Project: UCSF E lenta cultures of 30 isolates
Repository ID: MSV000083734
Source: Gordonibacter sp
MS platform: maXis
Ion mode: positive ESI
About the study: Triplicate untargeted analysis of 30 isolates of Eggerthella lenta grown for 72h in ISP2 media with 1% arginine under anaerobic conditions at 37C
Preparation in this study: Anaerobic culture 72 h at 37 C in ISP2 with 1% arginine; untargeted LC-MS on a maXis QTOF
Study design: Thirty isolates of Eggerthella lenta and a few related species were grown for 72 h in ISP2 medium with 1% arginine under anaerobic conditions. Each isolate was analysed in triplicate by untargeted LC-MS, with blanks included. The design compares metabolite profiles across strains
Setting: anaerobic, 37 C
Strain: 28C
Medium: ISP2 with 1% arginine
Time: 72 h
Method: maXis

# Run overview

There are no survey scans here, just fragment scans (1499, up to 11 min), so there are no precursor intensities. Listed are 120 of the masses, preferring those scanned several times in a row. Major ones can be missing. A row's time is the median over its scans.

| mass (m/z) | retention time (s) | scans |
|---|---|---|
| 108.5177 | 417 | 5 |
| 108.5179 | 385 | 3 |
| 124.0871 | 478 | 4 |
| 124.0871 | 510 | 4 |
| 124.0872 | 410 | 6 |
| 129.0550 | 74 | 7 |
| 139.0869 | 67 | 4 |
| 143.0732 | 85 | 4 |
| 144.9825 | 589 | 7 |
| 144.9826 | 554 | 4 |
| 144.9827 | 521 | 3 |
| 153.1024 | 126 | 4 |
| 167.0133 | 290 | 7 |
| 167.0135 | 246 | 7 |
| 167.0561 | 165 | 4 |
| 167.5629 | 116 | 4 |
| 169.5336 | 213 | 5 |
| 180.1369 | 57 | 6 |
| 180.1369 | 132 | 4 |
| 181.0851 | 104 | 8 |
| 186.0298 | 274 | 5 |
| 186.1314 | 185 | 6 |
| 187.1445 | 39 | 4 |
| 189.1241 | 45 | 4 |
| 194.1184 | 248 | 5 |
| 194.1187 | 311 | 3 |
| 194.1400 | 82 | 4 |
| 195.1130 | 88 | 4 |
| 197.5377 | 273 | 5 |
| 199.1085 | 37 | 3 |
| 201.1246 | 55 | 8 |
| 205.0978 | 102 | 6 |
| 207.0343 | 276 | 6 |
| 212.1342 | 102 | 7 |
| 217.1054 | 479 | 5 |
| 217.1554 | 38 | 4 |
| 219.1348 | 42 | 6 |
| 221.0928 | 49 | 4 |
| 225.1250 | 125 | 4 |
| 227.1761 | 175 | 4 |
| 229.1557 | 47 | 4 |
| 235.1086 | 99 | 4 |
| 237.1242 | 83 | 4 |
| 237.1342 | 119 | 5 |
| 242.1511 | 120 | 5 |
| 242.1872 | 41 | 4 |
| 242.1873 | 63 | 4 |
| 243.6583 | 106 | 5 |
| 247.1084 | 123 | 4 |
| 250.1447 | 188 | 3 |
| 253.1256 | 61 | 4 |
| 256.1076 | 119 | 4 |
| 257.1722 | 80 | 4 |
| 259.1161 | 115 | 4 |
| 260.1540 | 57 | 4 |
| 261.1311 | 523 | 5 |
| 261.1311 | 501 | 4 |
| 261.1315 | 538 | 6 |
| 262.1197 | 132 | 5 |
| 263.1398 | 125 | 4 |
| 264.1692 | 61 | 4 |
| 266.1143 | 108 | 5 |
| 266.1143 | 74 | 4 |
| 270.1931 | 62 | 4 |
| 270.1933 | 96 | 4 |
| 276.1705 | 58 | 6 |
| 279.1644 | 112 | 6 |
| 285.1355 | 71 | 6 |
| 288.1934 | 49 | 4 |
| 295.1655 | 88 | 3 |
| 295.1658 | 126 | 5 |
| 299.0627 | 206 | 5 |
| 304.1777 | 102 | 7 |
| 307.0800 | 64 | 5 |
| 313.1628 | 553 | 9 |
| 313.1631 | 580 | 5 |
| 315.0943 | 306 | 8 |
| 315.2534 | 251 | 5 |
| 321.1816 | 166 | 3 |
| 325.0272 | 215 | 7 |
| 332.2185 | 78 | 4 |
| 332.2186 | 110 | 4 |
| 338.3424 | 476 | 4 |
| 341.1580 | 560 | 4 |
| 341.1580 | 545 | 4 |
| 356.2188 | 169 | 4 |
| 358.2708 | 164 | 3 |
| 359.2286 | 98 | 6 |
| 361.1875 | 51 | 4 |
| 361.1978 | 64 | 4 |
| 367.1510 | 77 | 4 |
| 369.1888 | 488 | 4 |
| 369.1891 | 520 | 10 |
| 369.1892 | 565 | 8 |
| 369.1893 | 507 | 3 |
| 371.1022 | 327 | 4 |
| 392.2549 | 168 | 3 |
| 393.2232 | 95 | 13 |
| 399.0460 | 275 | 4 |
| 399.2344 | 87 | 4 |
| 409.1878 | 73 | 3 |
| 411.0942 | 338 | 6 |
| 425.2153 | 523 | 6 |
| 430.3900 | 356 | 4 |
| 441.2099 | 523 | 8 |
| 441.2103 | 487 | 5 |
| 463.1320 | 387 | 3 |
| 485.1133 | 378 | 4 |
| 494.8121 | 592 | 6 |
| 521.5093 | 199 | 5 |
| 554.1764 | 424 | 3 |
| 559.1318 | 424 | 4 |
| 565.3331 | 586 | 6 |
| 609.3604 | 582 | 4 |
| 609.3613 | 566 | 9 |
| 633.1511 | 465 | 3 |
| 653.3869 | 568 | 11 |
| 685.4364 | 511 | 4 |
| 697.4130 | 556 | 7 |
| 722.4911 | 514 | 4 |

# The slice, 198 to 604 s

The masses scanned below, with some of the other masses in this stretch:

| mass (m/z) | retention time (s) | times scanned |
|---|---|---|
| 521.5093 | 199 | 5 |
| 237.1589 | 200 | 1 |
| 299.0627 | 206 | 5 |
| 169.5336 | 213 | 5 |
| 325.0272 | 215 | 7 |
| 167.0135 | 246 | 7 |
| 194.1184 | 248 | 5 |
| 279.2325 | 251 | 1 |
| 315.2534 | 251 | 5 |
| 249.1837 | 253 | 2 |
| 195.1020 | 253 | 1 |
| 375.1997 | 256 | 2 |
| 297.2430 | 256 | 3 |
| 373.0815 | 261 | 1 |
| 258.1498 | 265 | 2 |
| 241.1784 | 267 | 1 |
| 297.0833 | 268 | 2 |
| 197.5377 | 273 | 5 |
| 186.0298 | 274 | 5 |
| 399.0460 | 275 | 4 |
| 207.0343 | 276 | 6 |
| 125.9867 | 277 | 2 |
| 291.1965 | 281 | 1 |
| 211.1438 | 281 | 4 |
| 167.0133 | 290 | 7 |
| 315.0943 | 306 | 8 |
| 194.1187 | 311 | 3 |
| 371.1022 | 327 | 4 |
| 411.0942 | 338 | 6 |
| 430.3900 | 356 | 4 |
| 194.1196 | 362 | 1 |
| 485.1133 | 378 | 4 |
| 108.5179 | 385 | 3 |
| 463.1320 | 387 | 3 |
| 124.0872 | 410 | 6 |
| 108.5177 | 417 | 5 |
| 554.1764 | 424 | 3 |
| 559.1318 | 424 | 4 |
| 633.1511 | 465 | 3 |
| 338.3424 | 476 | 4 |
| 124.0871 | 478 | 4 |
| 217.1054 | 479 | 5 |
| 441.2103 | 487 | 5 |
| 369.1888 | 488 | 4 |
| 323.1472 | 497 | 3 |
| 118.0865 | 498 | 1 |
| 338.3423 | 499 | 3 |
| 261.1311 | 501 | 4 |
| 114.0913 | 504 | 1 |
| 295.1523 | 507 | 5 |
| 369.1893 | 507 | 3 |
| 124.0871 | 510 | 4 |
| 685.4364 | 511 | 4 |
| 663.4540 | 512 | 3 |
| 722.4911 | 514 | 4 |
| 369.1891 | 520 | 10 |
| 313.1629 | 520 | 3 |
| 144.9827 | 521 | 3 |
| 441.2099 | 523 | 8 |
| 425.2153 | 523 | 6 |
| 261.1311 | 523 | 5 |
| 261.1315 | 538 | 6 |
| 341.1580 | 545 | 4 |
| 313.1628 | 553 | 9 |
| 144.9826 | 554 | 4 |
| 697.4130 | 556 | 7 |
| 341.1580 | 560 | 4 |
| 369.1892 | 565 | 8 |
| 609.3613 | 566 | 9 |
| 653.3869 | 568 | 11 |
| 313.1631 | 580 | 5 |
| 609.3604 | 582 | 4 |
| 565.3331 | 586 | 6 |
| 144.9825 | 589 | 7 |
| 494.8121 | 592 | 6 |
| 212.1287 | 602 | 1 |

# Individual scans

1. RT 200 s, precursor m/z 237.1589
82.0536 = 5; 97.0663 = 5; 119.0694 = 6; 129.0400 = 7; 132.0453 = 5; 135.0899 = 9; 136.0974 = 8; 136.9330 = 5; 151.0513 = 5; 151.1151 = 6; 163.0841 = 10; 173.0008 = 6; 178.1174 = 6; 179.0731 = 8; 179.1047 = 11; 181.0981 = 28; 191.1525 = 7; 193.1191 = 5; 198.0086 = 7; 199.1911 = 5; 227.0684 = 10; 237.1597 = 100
Best ion formula, uncertain: C13H21N2O2+. A better scan would help confirm this.

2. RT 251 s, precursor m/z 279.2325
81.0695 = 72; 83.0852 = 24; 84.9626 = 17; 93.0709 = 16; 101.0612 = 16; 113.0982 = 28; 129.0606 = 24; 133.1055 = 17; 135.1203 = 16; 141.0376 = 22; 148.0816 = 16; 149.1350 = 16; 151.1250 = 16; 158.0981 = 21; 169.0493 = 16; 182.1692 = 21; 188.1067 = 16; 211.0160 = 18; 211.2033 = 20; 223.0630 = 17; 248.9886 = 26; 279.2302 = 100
Small ions: 93.0709 C7H9+, 83.0852 C6H11+, 81.0695 C6H9+. Formula: undetermined. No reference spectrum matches.

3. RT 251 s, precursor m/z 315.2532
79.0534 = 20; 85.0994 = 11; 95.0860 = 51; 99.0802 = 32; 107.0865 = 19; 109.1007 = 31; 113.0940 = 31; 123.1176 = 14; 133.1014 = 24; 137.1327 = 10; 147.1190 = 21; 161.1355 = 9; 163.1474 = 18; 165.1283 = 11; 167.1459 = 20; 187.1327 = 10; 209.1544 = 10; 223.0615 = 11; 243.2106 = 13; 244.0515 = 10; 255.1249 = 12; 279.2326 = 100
Ion C18H35O4+, likely [M+H]+ of C18H34O4; structure open. (p = 0.81).
Peak formulas, by exact mass: 279.2326: C18H31O2+ (2 H2O lost); 243.2106: C18H27+; 187.1327: C10H19O3+; 165.1283: C11H17O+; 137.1327: C10H17+; 133.1014: C10H13+; 123.1176: C9H15+; 109.1007: C8H13+; 107.0865: C8H11+; 99.0802: C6H11O+; 95.0860: C7H11+; 79.0534: C6H7+

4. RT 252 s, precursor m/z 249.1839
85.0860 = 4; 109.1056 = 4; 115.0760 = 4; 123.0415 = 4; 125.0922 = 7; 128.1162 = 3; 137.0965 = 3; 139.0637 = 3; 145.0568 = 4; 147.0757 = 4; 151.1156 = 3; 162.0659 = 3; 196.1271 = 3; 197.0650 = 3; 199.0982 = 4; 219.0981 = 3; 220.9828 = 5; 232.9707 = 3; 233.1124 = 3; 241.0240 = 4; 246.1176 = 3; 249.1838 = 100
Best ion formula, uncertain: C16H25O2+. This spectrum alone may not be enough to confirm it.

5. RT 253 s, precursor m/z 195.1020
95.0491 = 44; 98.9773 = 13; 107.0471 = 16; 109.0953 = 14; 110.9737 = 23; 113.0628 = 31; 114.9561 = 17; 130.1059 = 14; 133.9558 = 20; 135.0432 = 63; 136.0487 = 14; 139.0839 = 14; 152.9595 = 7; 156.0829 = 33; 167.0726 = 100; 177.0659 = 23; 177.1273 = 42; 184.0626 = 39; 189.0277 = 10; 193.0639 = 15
The ion is C11H15O3+. A better scan would help confirm this.

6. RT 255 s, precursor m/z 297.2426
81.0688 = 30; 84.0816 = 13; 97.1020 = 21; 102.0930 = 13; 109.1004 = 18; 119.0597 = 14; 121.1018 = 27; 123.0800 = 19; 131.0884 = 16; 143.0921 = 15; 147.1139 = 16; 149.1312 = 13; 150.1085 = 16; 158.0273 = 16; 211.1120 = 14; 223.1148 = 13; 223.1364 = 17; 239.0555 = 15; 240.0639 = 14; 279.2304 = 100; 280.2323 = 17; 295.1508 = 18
Small ions: 121.1018 C9H13+, 97.1020 C7H13+, 84.0816 C5H10N+. Formula: undetermined. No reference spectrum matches.

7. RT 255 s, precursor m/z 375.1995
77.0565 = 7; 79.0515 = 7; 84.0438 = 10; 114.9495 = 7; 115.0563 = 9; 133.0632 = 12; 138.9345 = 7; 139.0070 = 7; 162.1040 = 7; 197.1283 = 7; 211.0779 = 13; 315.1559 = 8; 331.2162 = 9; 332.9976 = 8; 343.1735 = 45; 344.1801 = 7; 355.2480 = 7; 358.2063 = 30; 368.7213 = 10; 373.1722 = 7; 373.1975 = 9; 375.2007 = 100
Best ion formula, uncertain: C22H31O3S+. A better scan would help confirm this.

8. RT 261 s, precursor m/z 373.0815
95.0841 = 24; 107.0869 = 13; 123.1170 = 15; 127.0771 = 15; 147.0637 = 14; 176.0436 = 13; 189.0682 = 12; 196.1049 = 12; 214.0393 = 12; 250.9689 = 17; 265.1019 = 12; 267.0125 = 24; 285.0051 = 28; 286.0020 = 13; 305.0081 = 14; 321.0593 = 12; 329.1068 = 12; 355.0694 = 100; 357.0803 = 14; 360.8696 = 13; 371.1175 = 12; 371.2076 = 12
Reads as siloxane background ion. A better scan would help confirm this. (p = 0.93)

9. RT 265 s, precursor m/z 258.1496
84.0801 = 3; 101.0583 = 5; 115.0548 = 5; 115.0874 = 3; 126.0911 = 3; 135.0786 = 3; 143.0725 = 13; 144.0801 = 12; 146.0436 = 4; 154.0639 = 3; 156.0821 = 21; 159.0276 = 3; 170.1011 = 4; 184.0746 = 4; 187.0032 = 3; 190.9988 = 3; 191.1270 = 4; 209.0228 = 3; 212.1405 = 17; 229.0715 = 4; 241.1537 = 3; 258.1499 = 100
Ion C16H20NO2+, likely [M+H]+ of C16H19NO2; structure open.

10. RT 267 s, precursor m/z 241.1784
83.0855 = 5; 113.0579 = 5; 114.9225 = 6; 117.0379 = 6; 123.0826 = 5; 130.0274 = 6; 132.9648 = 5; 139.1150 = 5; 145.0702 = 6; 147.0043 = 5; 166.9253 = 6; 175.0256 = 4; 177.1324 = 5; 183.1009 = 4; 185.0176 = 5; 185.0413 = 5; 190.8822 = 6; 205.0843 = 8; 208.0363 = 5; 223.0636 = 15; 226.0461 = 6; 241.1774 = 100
Best ion formula, uncertain: C12H26NaO3+. A better scan would help confirm this.

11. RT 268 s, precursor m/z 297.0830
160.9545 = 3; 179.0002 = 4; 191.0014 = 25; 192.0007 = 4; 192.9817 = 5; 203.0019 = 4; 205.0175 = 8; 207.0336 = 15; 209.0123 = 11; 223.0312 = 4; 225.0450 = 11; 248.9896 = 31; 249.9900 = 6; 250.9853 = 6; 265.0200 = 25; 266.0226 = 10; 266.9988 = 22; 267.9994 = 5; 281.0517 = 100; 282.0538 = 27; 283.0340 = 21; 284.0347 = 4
Reads as siloxane background ion. A better scan would help confirm this. (p = 0.93)

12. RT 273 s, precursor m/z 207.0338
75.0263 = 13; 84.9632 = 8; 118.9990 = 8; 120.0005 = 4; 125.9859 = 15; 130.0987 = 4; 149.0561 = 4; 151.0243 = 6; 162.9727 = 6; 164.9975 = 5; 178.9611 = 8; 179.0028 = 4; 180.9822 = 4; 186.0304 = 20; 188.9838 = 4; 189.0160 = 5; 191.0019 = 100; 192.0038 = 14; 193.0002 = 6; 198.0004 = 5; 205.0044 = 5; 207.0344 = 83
Probably not a sample metabolite as such: calcium adduct ion, CaC6H14NO2Cl+. (p = 0.58)

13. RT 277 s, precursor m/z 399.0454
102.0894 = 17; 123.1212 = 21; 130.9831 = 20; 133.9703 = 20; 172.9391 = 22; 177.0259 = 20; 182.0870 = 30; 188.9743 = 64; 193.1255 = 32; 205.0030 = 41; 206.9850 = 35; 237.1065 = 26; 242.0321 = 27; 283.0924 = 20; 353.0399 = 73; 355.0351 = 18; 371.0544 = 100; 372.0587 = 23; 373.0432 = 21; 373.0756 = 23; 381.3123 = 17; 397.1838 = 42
Neutral losses: CH2O2 to 353.0399. Formula: undetermined. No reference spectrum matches.

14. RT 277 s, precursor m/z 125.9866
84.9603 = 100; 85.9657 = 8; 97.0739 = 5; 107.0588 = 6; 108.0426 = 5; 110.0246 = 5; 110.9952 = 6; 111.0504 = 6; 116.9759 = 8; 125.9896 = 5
Best ion formula, uncertain: C3H6Cl2N+. A better scan would help confirm this. (p = 0.86).
Peak formulas, by exact mass: 84.9603: CH3Cl2+ (C2H3N lost)

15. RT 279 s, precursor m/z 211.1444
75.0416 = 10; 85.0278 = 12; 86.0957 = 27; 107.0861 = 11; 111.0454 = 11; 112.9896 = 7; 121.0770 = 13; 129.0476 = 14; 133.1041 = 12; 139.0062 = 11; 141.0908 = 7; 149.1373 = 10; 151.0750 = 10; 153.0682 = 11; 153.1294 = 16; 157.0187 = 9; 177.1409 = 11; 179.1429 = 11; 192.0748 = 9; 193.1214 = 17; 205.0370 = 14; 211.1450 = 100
Best ion formula, uncertain: C11H19N2O2+.

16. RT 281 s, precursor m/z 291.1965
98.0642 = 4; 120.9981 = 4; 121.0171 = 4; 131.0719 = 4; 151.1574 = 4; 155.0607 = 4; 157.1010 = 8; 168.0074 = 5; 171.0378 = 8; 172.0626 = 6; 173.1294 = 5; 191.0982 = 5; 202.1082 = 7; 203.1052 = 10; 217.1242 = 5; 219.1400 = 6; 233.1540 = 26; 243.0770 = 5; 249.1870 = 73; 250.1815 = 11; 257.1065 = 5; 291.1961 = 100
Best ion formula, uncertain: C18H27O3+.

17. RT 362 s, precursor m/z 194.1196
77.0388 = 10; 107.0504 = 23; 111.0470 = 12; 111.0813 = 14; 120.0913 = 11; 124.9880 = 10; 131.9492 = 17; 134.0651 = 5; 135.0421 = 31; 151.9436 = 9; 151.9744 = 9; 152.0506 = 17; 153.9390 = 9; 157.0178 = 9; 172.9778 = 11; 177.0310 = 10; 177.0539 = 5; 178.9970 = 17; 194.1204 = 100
Small ions: 111.0813 C7H11O+, 107.0504 C7H7O+, 77.0388 C6H5+. Formula: undetermined. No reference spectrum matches.

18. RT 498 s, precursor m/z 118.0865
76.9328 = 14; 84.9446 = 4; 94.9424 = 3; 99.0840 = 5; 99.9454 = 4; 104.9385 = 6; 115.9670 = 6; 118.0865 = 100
Best ion formula, uncertain: C5H12NO2+.

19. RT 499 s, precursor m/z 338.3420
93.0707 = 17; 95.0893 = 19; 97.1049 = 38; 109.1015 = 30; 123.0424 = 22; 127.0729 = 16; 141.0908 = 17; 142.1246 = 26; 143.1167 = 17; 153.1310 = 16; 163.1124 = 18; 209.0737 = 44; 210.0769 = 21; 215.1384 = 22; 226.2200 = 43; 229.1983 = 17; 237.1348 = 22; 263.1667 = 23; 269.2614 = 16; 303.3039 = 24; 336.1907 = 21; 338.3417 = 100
Best ion formula, uncertain: C22H44NO+. A better scan would help confirm this. Much of the strong signal is not assigned to this ion.

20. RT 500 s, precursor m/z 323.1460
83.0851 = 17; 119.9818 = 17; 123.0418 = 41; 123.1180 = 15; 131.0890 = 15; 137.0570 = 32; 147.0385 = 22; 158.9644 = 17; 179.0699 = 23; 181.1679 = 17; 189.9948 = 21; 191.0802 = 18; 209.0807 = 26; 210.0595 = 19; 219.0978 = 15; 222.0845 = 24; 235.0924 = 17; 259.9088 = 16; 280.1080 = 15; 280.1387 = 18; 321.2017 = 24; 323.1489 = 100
Best ion formula, uncertain: C15H24NaO6+. This spectrum alone may not be enough to confirm it.

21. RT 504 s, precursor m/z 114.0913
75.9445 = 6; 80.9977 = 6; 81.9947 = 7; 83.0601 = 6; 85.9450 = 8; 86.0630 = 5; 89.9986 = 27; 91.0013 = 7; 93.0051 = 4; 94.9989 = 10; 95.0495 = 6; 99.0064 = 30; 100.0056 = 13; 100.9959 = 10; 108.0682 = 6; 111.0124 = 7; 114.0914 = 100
The ion is C6H12NO+. A better scan would help confirm this.

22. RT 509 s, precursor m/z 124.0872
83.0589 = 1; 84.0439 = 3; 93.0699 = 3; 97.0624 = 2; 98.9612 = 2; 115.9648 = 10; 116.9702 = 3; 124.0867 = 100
Best ion formula, uncertain: C6H10N3+.

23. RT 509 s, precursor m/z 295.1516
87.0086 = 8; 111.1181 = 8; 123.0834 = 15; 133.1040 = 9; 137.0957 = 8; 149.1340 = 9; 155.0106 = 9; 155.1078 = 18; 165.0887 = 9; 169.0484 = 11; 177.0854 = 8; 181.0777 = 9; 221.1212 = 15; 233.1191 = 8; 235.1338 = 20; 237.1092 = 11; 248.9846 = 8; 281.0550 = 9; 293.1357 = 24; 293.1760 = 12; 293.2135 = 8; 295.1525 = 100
Small ions: 155.1078 C9H15O2+, 87.0086 C3H3O3+. Formula: undetermined. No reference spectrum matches.

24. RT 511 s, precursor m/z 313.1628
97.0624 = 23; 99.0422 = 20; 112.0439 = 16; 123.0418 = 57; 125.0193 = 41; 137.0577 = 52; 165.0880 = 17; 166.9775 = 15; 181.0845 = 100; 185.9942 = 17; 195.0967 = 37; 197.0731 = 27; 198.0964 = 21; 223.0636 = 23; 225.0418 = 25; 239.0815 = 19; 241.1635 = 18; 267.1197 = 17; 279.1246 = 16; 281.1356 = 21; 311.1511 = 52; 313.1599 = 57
Neutral losses: CH4O to 281.1356, C2H6O to 267.1197. Formula: undetermined. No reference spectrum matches.

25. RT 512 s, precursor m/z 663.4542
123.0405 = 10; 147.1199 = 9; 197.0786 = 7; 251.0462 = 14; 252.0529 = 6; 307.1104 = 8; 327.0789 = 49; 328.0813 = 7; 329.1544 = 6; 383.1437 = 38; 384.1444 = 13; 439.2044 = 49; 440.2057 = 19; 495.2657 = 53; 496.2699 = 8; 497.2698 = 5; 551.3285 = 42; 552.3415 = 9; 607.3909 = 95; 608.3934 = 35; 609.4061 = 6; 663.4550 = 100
C42H63O4P, [M+H]+: Tris(2,4-di-tert-butylphenyl)phosphate or an isomer (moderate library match). CC(C)(C)c1ccc(OP(=O)(Oc2ccc(C(C)(C)C)cc2C(C)(C)C)Oc2ccc(C(C)(C)C)cc2C(C)(C)C)c(C(C)(C)C)c1. Compound class: Organic acids and derivatives / Organic phosphoric acids and derivatives.
Peak formulas, by exact mass: 663.4550: C42H64O4P+ precursor; 607.3909: C38H56O4P+ (C4H8 lost); 551.3285: C34H48O4P+; 495.2657: C30H40O4P+; 439.2044: C26H32O4P+; 383.1437: C22H24O4P+; 327.0789: C18H16O4P+

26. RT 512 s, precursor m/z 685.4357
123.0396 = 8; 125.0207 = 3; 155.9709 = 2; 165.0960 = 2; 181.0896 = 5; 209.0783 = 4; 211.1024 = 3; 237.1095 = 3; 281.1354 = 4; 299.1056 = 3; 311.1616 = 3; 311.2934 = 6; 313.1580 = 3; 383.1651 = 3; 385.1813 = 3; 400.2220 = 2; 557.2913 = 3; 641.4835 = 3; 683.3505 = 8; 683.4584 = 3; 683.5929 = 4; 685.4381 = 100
Appears at about the same time as scan 25, and the two masses fit one molecule, C42H63O4P, as [M+H]+ there and [M+Na]+ here. So this ion is probably C42H63NaO4P+.

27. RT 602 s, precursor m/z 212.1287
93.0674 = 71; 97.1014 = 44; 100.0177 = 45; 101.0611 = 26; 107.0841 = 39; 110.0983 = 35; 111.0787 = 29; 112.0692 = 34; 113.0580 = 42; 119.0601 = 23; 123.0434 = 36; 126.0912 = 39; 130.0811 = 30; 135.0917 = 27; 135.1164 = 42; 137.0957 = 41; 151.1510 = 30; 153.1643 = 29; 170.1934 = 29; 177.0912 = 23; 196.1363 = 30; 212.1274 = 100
Best ion formula, uncertain: C11H18NO3+.

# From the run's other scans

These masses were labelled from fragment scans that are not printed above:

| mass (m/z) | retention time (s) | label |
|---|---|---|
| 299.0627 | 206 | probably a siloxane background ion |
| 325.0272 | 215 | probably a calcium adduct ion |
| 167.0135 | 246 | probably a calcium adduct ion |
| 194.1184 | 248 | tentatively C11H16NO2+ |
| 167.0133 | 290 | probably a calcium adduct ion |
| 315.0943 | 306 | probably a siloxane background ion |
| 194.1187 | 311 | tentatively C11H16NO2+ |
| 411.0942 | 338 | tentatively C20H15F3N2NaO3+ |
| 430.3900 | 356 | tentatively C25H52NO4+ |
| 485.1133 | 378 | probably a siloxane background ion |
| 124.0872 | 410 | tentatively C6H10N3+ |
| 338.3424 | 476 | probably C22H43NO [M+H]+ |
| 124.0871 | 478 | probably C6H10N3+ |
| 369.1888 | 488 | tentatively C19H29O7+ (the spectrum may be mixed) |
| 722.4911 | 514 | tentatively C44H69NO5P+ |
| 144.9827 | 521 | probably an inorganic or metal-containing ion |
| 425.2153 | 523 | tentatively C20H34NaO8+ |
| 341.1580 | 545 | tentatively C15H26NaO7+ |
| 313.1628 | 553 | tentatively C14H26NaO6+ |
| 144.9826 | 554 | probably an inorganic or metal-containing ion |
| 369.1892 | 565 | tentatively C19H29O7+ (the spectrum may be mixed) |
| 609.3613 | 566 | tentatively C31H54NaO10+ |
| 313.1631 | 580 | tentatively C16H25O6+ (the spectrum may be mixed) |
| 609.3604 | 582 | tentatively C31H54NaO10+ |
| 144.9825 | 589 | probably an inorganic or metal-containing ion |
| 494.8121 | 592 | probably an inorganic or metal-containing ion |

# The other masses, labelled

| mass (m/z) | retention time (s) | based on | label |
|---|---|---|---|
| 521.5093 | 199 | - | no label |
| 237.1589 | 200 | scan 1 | tentatively C13H21N2O2+ |
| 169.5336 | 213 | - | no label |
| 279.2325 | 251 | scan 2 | no label |
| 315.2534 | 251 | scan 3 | probably C18H34O4 [M+H]+ |
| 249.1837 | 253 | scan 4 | tentatively C16H25O2+ |
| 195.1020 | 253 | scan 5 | probably C11H15O3+ |
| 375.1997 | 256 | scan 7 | tentatively C22H31O3S+ |
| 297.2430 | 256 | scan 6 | no label |
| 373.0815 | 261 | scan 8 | probably a siloxane background ion |
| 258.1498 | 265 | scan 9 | probably C16H19NO2 [M+H]+ |
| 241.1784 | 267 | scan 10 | tentatively C12H26NaO3+ |
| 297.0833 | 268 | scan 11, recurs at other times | probably a siloxane background ion (perhaps background, or a peak's tail) |
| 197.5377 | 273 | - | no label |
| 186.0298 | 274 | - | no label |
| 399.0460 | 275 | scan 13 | no label |
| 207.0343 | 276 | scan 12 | probably a calcium adduct ion |
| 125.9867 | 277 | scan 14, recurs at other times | tentatively C3H6Cl2N+ (perhaps background, or a peak's tail) |
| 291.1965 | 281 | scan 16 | tentatively C18H27O3+ |
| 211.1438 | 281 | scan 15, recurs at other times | tentatively C11H19N2O2+ (perhaps background, or a peak's tail) |
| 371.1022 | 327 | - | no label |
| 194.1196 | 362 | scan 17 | no label |
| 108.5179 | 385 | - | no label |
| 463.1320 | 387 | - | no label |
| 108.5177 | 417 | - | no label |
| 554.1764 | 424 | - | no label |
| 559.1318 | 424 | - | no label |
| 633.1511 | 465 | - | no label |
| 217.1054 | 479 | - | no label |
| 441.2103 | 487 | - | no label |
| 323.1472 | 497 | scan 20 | tentatively C15H24NaO6+ |
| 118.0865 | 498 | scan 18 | tentatively C5H12NO2+ |
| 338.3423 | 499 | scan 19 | tentatively C22H44NO+ (the spectrum may be mixed) |
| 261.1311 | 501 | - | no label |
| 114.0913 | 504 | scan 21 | probably C6H12NO+ |
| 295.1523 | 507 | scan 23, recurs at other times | no label (perhaps background, or a peak's tail) |
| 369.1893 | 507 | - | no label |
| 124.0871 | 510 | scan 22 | tentatively C6H10N3+ |
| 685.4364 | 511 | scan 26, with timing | probably [M+Na]+ of the molecule that gives 663.4540 (tentatively Tris(2,4-di-tert-butylphenyl)phosphate or an isomer), usually a lab contaminant |
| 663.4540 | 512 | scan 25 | tentatively Tris(2,4-di-tert-butylphenyl)phosphate or an isomer, C42H63O4P [M+H]+, usually a lab contaminant |
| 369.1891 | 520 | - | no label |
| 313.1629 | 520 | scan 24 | no label |
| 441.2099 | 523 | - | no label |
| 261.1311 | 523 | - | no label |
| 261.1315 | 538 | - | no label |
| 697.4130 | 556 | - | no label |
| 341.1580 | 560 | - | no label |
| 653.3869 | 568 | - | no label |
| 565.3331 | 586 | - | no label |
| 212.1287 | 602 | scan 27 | tentatively C11H18NO3+ |

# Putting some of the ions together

- At 512 s, 2 masses probably come from one molecule, tentatively Tris(2,4-di-tert-butylphenyl)phosphate or an isomer (C42H63O4P), usually a lab contaminant: 663.4540 [M+H]+ and 685.4364 [M+Na]+.